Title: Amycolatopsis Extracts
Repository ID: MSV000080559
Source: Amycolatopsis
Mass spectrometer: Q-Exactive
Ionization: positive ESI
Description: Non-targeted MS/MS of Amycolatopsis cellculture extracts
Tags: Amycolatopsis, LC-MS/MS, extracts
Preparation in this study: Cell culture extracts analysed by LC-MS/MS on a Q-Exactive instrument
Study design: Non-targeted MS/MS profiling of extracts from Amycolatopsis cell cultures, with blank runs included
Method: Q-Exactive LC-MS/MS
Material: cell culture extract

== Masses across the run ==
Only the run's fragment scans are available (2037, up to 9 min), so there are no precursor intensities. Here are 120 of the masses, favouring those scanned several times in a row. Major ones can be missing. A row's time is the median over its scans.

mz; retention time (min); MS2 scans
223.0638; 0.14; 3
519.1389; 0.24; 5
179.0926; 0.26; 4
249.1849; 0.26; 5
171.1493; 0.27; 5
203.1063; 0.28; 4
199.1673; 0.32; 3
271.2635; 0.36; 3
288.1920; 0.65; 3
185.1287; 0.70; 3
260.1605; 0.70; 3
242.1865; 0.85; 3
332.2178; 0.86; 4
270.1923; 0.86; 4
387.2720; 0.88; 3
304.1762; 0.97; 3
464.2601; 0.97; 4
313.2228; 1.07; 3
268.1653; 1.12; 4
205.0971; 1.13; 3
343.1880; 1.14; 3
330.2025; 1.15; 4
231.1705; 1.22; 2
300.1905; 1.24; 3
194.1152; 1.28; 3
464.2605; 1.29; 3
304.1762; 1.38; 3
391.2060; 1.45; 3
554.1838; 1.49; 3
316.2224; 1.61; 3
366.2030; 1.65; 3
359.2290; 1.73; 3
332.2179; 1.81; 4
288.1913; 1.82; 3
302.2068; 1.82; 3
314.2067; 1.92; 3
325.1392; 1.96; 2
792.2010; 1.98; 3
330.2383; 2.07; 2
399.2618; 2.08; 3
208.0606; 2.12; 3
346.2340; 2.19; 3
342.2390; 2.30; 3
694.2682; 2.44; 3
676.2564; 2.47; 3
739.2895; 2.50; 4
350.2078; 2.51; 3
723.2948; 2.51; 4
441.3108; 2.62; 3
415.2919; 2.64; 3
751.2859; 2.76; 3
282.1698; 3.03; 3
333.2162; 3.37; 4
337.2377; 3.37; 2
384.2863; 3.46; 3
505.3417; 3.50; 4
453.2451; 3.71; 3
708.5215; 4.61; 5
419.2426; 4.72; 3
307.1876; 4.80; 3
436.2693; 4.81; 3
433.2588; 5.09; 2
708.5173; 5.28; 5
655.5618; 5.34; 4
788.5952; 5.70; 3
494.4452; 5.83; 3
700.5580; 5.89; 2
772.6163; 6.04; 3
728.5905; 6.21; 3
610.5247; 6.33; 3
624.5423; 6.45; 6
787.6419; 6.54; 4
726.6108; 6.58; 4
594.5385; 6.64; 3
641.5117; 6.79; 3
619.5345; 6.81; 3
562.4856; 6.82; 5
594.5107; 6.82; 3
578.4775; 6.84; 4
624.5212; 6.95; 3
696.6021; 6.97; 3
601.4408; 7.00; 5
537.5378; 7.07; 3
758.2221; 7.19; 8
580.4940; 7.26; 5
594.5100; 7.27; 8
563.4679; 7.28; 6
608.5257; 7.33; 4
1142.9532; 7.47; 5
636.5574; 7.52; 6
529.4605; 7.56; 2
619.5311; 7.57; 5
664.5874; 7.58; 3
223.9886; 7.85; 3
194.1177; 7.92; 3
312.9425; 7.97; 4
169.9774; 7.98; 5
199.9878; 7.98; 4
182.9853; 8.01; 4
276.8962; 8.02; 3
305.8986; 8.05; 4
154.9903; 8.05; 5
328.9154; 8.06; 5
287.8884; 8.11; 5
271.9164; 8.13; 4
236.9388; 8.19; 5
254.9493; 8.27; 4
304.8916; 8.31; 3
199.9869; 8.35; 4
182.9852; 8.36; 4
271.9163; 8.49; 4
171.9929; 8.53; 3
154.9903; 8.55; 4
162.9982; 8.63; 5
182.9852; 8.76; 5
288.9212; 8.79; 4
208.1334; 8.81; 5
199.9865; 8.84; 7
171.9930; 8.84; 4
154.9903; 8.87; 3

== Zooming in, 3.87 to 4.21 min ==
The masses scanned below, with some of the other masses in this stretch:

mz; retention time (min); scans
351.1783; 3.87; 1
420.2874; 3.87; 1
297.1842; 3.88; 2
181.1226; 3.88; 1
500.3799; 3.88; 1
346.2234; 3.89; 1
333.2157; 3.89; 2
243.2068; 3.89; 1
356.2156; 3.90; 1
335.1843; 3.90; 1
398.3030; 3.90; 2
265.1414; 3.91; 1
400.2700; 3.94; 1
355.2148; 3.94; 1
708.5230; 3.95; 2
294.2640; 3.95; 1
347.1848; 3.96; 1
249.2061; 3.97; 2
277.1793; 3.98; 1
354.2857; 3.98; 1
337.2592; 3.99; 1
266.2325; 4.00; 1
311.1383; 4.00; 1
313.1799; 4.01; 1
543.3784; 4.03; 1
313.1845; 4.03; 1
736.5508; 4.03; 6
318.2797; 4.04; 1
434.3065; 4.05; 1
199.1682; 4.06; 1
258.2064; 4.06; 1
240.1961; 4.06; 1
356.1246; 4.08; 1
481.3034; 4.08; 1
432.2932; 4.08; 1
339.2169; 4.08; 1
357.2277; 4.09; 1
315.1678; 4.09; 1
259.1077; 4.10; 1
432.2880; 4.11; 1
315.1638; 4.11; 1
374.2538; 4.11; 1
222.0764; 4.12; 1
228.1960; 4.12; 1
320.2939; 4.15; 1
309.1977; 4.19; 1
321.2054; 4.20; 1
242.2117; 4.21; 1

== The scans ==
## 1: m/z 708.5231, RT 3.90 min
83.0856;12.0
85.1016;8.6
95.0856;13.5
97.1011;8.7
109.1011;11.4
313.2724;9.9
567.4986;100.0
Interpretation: Small ions: 109.1011 C8H13+, 97.1011 C7H13+, 95.0856 C7H11+, 85.1016 C6H13+, 83.0856 C6H11+.

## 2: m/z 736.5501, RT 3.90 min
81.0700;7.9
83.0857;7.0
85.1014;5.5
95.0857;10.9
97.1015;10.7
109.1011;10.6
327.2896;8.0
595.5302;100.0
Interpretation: Neutral losses: C2H8NO4P to 595.5302. Formula candidates: C39H79NO9P+, score 0.72; C46H74NO6+, score 0.27. The first would be C39H78NO9P as [M+H]+. Assuming C39H79NO9P+: fragments: 595.5302 C37H71O5+, 327.2896 C20H39O3+, 109.1011 C8H13+, 97.1015 C7H13+, 95.0857 C7H11+, 85.1014 C6H13+, 83.0857 C6H11+, 81.0700 C6H9+.

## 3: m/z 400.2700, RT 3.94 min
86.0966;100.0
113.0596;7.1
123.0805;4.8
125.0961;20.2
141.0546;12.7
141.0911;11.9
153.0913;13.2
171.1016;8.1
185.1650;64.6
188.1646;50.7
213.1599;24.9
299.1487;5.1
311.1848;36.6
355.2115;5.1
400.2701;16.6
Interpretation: Best ion formula, uncertain: C21H38NO6+.
Annotated peaks:
86.0966 C5H12N+
113.0596 C6H9O2+
123.0805 C8H11O+
125.0961 C8H13O+
141.0546 C7H9O3+
141.0911 C8H13O2+
153.0913 C9H13O2+
171.1016 C9H15O3+
188.1646 C10H22NO2+
299.1487 C15H23O6+
311.1848 C17H27O5+
355.2115 C19H31O6+
400.2701 precursor

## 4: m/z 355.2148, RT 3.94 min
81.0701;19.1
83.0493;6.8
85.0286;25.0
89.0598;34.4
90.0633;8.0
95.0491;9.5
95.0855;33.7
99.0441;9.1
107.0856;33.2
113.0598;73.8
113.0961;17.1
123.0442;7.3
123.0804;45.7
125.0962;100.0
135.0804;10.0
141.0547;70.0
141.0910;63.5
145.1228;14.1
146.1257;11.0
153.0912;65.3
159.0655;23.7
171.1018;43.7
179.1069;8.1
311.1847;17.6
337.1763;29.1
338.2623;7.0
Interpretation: Small ions: 145.1228 C8H17O2+, 141.0910 C8H13O2+, 141.0547 C7H9O3+, 135.0804 C9H11O+, 125.0962 C8H13O+, 123.0804 C8H11O+, 123.0442 C7H7O2+, 113.0961 C7H13O+, 113.0598 C6H9O2+, 107.0856 C8H11+, 99.0441 C5H7O2+, 95.0855 C7H11+, 95.0491 C6H7O+, 89.0598 C4H9O2+, 85.0286 C4H5O2+, 83.0493 C5H7O+, 81.0701 C6H9+. Formula candidates: C16H35O6S+, score 0.10.

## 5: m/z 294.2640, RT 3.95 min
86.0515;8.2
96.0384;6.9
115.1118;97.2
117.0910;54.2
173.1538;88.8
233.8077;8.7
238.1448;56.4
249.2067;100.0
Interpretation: Ion C15H36NO4+, likely [M+NH4]+ of C15H32O4; structure open.
Annotated peaks:
115.1118 C7H15O+
117.0910 C6H13O2+
249.2067 C13H29O4+
Possible structures for C15H32O4 [M+NH4]+ (probability):
1-[2-[2-(2-ethoxypropoxy)propoxy]propoxy]butane, CCCCOCC(C)OCC(C)OCC(C)OCC 0.11
something else 0.89

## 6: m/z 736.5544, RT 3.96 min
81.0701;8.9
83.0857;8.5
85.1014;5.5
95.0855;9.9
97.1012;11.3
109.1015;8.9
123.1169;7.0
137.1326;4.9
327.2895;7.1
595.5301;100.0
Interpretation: Small ions: 123.1169 C9H15+, 109.1015 C8H13+, 97.1012 C7H13+, 95.0855 C7H11+, 85.1014 C6H13+, 83.0857 C6H11+, 81.0701 C6H9+. Formula candidates: C46H74NO6+, score 0.08.

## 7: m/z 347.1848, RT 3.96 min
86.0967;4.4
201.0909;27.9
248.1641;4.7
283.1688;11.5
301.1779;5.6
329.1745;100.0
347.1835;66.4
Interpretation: Ion C20H27O5+, likely [M+H]+ of C20H26O5; structure open.
Annotated peaks:
201.0909 C13H13O2+
283.1688 C19H23O2+
329.1745 C20H25O4+
347.1835 precursor

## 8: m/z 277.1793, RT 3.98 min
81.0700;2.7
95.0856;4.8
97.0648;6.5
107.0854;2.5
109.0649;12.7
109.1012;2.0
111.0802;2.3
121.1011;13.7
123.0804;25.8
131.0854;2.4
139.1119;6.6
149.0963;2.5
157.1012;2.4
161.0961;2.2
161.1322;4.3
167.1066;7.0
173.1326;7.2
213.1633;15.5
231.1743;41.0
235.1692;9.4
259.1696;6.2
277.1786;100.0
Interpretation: Ion C17H25O3+, likely [M+H]+ of C17H24O3; structure open.
Annotated peaks:
81.0700 C6H9+
95.0856 C7H11+
97.0648 C6H9O+
107.0854 C8H11+
109.0649 C7H9O+
109.1012 C8H13+
111.0802 C7H11O+
121.1011 C9H13+
123.0804 C8H11O+
131.0854 C10H11+
139.1119 C9H15O+
149.0963 C10H13O+
157.1012 C12H13+
161.0961 C11H13O+
161.1322 C12H17+
167.1066 C10H15O2+
173.1326 C13H17+
213.1633 C16H21+
231.1743 C16H23O+
235.1692 C15H23O2+
259.1696 C17H23O2+
277.1786 precursor
Possible structures for C17H24O3 [M+H]+ (probability):
13-Keto-8(14)-Podocarpen-18-oic acid, CC1(C(=O)O)CCCC2(C)C3CCC(=O)C=C3CCC12 0.57
CC1(C(=O)O)CCC2C(CCC3=CC(=O)CCC32C)C1 0.04
CC(C)=C1CC(C)(C(=O)O)C23CCCC12CC(=O)CC3 0.03
something else 0.36

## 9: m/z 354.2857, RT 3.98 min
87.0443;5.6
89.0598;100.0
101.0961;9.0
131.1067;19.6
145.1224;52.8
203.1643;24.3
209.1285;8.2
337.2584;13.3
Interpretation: Ion C17H40NO6+, likely [M+NH4]+ of C17H36O6; structure open. This scan alone may not settle the call.
Annotated peaks:
87.0443 C4H7O2+
89.0598 C4H9O2+
101.0961 C6H13O+
131.1067 C7H15O2+
145.1224 C8H17O2+
337.2584 C17H37O6+
Possible structures for C17H36O6 [M+NH4]+ (probability):
CCOCC(C)OCC(C)OCC(C)OCC(C)OCC(C)O 0.35
CCOC(C)COC(C)COC(C)COC(C)COC(C)CO 0.05
something else 0.60

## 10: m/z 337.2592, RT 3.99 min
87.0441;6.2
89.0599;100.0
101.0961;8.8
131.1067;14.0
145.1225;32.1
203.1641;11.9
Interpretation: Elutes with scan 9, and the two masses fit one molecule, C17H36O6, as [M+NH4]+ there and [M+H]+ here. So this ion is probably C17H37O6+.
Annotated peaks:
87.0441 C4H7O2+
89.0599 C4H9O2+
101.0961 C6H13O+
131.1067 C7H15O2+
145.1225 C8H17O2+
203.1641 C11H23O3+
Possible structures for C17H36O6 [M+H]+ (probability):
CCCCOCCOCCOCOCCOCCOCCCC 0.32
2-[2-[2-[2-(2-heptoxyethoxy)ethoxy]ethoxy]ethoxy]ethanol, CCCCCCCOCCOCCOCCOCCOCCO 0.08
CCCCOCCOC(C)OCOC(C)OCCOCCCC 0.04
something else 0.56

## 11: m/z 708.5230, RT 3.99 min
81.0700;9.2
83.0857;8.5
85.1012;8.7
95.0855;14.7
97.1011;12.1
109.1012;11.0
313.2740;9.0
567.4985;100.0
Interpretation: Small ions: 109.1012 C8H13+, 97.1011 C7H13+, 95.0855 C7H11+, 85.1012 C6H13+, 83.0857 C6H11+, 81.0700 C6H9+. Formula candidates: C37H74NO11+, score 0.24.

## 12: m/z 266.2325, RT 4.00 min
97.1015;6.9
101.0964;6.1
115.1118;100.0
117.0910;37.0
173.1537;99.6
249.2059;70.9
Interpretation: [M+NH4]+ of C13H28O4, probably Tri(propylene glycol) butyl ether, CCCCOCC(C)OCC(C)OCC(C)O. Likely class: Organooxygen compounds.
Annotated peaks:
97.1015 C7H13+
101.0964 C6H13O+
115.1118 C7H15O+ (*C(C)COCCCC)
117.0910 C6H13O2+ (*CC(C)OCC(C)O)
173.1537 C10H21O2+ (*C(C)COC(C)COCCCC)
249.2059 C13H29O4+
Possible structures for C13H28O4 [M+NH4]+ (probability):
Tri(propylene glycol) butyl ether, CCCCOCC(C)OCC(C)OCC(C)O 0.71
3-[3-(3-butoxypropoxy)propoxy]propan-1-ol, CCCCOCCCOCCCOCCCO 0.08
something else 0.21

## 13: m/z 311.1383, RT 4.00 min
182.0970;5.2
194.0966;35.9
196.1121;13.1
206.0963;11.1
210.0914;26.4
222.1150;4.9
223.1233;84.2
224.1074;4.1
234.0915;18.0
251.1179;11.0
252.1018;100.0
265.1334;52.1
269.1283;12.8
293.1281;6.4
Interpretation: Ion C18H19N2O3+, likely [M+H]+ of C18H18N2O3; structure open.
Annotated peaks:
182.0970 C13H12N+
194.0966 C14H12N+
196.1121 C14H14N+
206.0963 C15H12N+
210.0914 C14H12NO+
223.1233 C15H15N2+
224.1074 C15H14NO+
234.0915 C16H12NO+
251.1179 C16H15N2O+
252.1018 C16H14NO2+
265.1334 C17H17N2O+
269.1283 C16H17N2O2+
293.1281 C18H17N2O2+
Possible structures for C18H18N2O3 [M+H]+ (probability):
Orantinib, Cc1[nH]c(C=C2C(O)=Nc3ccccc32)c(C)c1CCC(=O)O 0.10
something else 0.90

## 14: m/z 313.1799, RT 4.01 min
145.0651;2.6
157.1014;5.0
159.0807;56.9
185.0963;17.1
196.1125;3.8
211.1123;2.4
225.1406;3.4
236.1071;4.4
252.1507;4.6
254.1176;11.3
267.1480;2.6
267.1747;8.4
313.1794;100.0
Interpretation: Ion C20H25O3+, likely [M+H]+ of C20H24O3; structure open.
Annotated peaks:
145.0651 C10H9O+
157.1014 C12H13+
159.0807 C11H11O+
185.0963 C13H13O+
211.1123 C15H15O+
267.1747 C19H23O+
313.1794 precursor
Possible structures (probability):
C=C(C)c1ccc2c(c1)C(=O)CC1C(C)(C(=O)O)CCCC21C as [M+H]+ (in silico) 0.09
15-Hydroxy-7-oxodehydroabietic acid, CC(C)(O)c1ccc2c(c1)C(=O)CC1C(C)(C(=O)O)CCCC21C as [M+H-H2O]+ 0.08
something else 0.83

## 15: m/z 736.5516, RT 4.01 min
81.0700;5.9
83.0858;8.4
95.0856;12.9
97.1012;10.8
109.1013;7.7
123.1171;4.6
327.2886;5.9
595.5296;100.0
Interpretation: Formula candidates: C46H74NO6+, score 0.53; C39H79NO9P+, score 0.19. The first would be C46H70O6 as [M+NH4]+. Assuming C46H74NO6+: fragments: 327.2886 C20H39O3+, 123.1171 C9H15+, 109.1013 C8H13+, 97.1012 C7H13+, 95.0856 C7H11+, 83.0858 C6H11+, 81.0700 C6H9+.

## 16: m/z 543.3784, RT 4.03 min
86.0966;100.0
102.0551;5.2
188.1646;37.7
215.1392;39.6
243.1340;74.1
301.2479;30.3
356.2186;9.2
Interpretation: Small ions: 102.0551 C4H8NO2+, 86.0966 C5H12N+. Formula candidates: C32H51N2O5+, score 0.40.

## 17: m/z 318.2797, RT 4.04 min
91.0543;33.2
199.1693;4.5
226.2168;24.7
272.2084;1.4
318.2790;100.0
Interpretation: Ion C21H36NO+, likely [M]+ of C21H36NO; structure open. Likely class: Benzene and substituted derivatives.
Annotated peaks:
91.0543 C7H7+
226.2168 C14H28NO+
318.2790 precursor
Possible structures for C21H36NO [M]+ (probability):
CC(=O)CCCCCCCCCC[N+](C)(C)Cc1ccccc1 (in silico) 0.23
something else 0.77

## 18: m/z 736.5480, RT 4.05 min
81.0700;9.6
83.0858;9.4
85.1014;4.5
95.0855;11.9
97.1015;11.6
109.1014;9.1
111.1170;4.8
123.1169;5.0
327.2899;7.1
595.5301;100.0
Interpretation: Neutral losses: C2H8NO4P to 595.5301. Formula candidates: C39H79NO9P+, score 0.84. The first would be C39H78NO9P as [M+H]+. Assuming C39H79NO9P+: assigned product ions: 595.5301 C37H71O5+, 327.2899 C20H39O3+, 123.1169 C9H15+, 111.1170 C8H15+, 109.1014 C8H13+, 97.1015 C7H13+, 95.0855 C7H11+, 85.1014 C6H13+, 83.0858 C6H11+, 81.0700 C6H9+.

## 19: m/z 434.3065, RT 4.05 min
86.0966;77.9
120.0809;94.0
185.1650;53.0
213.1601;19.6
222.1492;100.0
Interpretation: Small ions: 120.0809 C8H10N+, 86.0966 C5H12N+. Formula candidates: C29H40NO2+, score 0.50.

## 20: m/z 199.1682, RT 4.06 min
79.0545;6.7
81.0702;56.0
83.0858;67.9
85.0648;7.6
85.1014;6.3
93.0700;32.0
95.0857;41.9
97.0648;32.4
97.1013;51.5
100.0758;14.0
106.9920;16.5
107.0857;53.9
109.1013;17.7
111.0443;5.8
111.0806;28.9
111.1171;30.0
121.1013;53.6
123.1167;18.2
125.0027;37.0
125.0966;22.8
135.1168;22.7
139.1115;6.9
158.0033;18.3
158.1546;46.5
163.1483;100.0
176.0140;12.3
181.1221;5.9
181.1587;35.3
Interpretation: Ion C12H23O2+, likely [M+H]+ of C12H22O2; structure open.
Annotated peaks:
79.0545 C6H7+
81.0702 C6H9+
83.0858 C6H11+
85.0648 C5H9O+
85.1014 C6H13+
93.0700 C7H9+
95.0857 C7H11+
97.0648 C6H9O+
97.1013 C7H13+
107.0857 C8H11+
109.1013 C8H13+
111.0806 C7H11O+
111.1171 C8H15+
121.1013 C9H13+
123.1167 C9H15+
125.0966 C8H13O+
135.1168 C10H15+
139.1115 C9H15O+
163.1483 C12H19+
181.1587 C12H21O+

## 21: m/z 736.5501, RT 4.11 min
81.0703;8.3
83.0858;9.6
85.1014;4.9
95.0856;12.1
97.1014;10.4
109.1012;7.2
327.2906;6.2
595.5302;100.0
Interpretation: Neutral losses: C2H8NO4P to 595.5302. Formula candidates: C39H79NO9P+, score 0.66; C46H74NO6+, score 0.28. The first would be C39H78NO9P as [M+H]+. Assuming C39H79NO9P+: peaks explained: 595.5302 C37H71O5+, 327.2906 C20H39O3+, 109.1012 C8H13+, 97.1014 C7H13+, 95.0856 C7H11+, 85.1014 C6H13+, 83.0858 C6H11+, 81.0703 C6H9+.

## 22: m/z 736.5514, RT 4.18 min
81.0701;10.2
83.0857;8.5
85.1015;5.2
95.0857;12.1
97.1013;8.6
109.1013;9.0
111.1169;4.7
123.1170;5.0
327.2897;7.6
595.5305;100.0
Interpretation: Formula candidates: C46H74NO6+, score 0.65; C39H79NO9P+, score 0.22. The first would be C46H70O6 as [M+NH4]+. Assuming C46H74NO6+: fragment formulas: 327.2897 C20H39O3+, 123.1170 C9H15+, 111.1169 C8H15+, 109.1013 C8H13+, 97.1013 C7H13+, 95.0857 C7H11+, 85.1015 C6H13+, 83.0857 C6H11+, 81.0701 C6H9+.

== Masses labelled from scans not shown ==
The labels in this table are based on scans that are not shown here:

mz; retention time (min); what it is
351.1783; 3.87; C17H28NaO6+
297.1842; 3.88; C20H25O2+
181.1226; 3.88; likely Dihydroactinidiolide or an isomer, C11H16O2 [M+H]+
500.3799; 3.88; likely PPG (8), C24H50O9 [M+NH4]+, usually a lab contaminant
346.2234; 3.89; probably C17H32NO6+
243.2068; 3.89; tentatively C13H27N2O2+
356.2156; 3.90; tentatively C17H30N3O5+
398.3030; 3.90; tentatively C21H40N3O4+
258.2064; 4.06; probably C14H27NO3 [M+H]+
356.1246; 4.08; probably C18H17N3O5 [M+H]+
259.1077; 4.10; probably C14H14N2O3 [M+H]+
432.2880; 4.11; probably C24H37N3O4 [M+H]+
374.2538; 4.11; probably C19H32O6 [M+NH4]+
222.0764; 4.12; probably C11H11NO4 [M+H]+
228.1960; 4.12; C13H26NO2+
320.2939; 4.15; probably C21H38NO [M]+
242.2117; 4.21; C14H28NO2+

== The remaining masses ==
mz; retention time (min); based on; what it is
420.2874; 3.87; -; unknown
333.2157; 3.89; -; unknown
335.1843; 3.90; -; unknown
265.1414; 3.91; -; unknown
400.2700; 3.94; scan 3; tentatively C21H38NO6+
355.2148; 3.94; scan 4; unknown
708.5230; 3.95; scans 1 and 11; unknown
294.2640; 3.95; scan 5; probably C15H32O4 [M+NH4]+
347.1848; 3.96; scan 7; probably C20H26O5 [M+H]+
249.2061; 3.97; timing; probably [M+H]+ of the molecule that gives 266.2325 (likely Tri(propylene glycol) butyl ether), usually a lab contaminant
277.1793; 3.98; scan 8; probably C17H24O3 [M+H]+
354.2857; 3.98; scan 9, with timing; probably [M+NH4]+ of the molecule that gives 337.2592 (C17H36O6)
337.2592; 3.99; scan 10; probably C17H36O6 [M+H]+
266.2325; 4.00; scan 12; likely Tri(propylene glycol) butyl ether, C13H28O4 [M+NH4]+, usually a lab contaminant
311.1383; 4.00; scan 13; probably C18H18N2O3 [M+H]+
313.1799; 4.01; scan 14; probably C20H24O3 [M+H]+
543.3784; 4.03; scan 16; unknown
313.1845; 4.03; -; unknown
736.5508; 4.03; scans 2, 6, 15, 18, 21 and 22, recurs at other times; unknown (perhaps background, or a peak's tail)
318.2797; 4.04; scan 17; probably C21H36NO [M]+
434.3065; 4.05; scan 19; unknown
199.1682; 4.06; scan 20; probably C12H22O2 [M+H]+
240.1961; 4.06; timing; probably [M+H-H2O]+ of the molecule that gives 258.2064 (C14H27NO3)
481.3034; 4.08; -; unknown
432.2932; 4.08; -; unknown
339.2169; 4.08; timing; probably [M+H-H2O]+ of the molecule that gives 374.2538 (C19H32O6)
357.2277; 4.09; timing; probably [M+H]+ of the molecule that gives 374.2538 (C19H32O6)
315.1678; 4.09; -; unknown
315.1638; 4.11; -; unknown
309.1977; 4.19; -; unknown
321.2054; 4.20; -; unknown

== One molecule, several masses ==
- At 3.99 min, 2 masses probably come from one molecule, C17H36O6: 337.2592 [M+H]+ and 354.2857 [M+NH4]+.
- At 4.00 min, 2 masses probably come from one molecule, likely Tri(propylene glycol) butyl ether (C13H28O4), usually a lab contaminant: 266.2325 [M+NH4]+ and 249.2061 [M+H]+.
- At 4.06 min, 2 masses probably come from one molecule, C14H27NO3: 258.2064 [M+H]+ and 240.1961 [M+H-H2O]+.
- At 4.11 min, 3 masses probably come from one molecule, C19H32O6: 374.2538 [M+NH4]+, 357.2277 [M+H]+ and 339.2169 [M+H-H2O]+.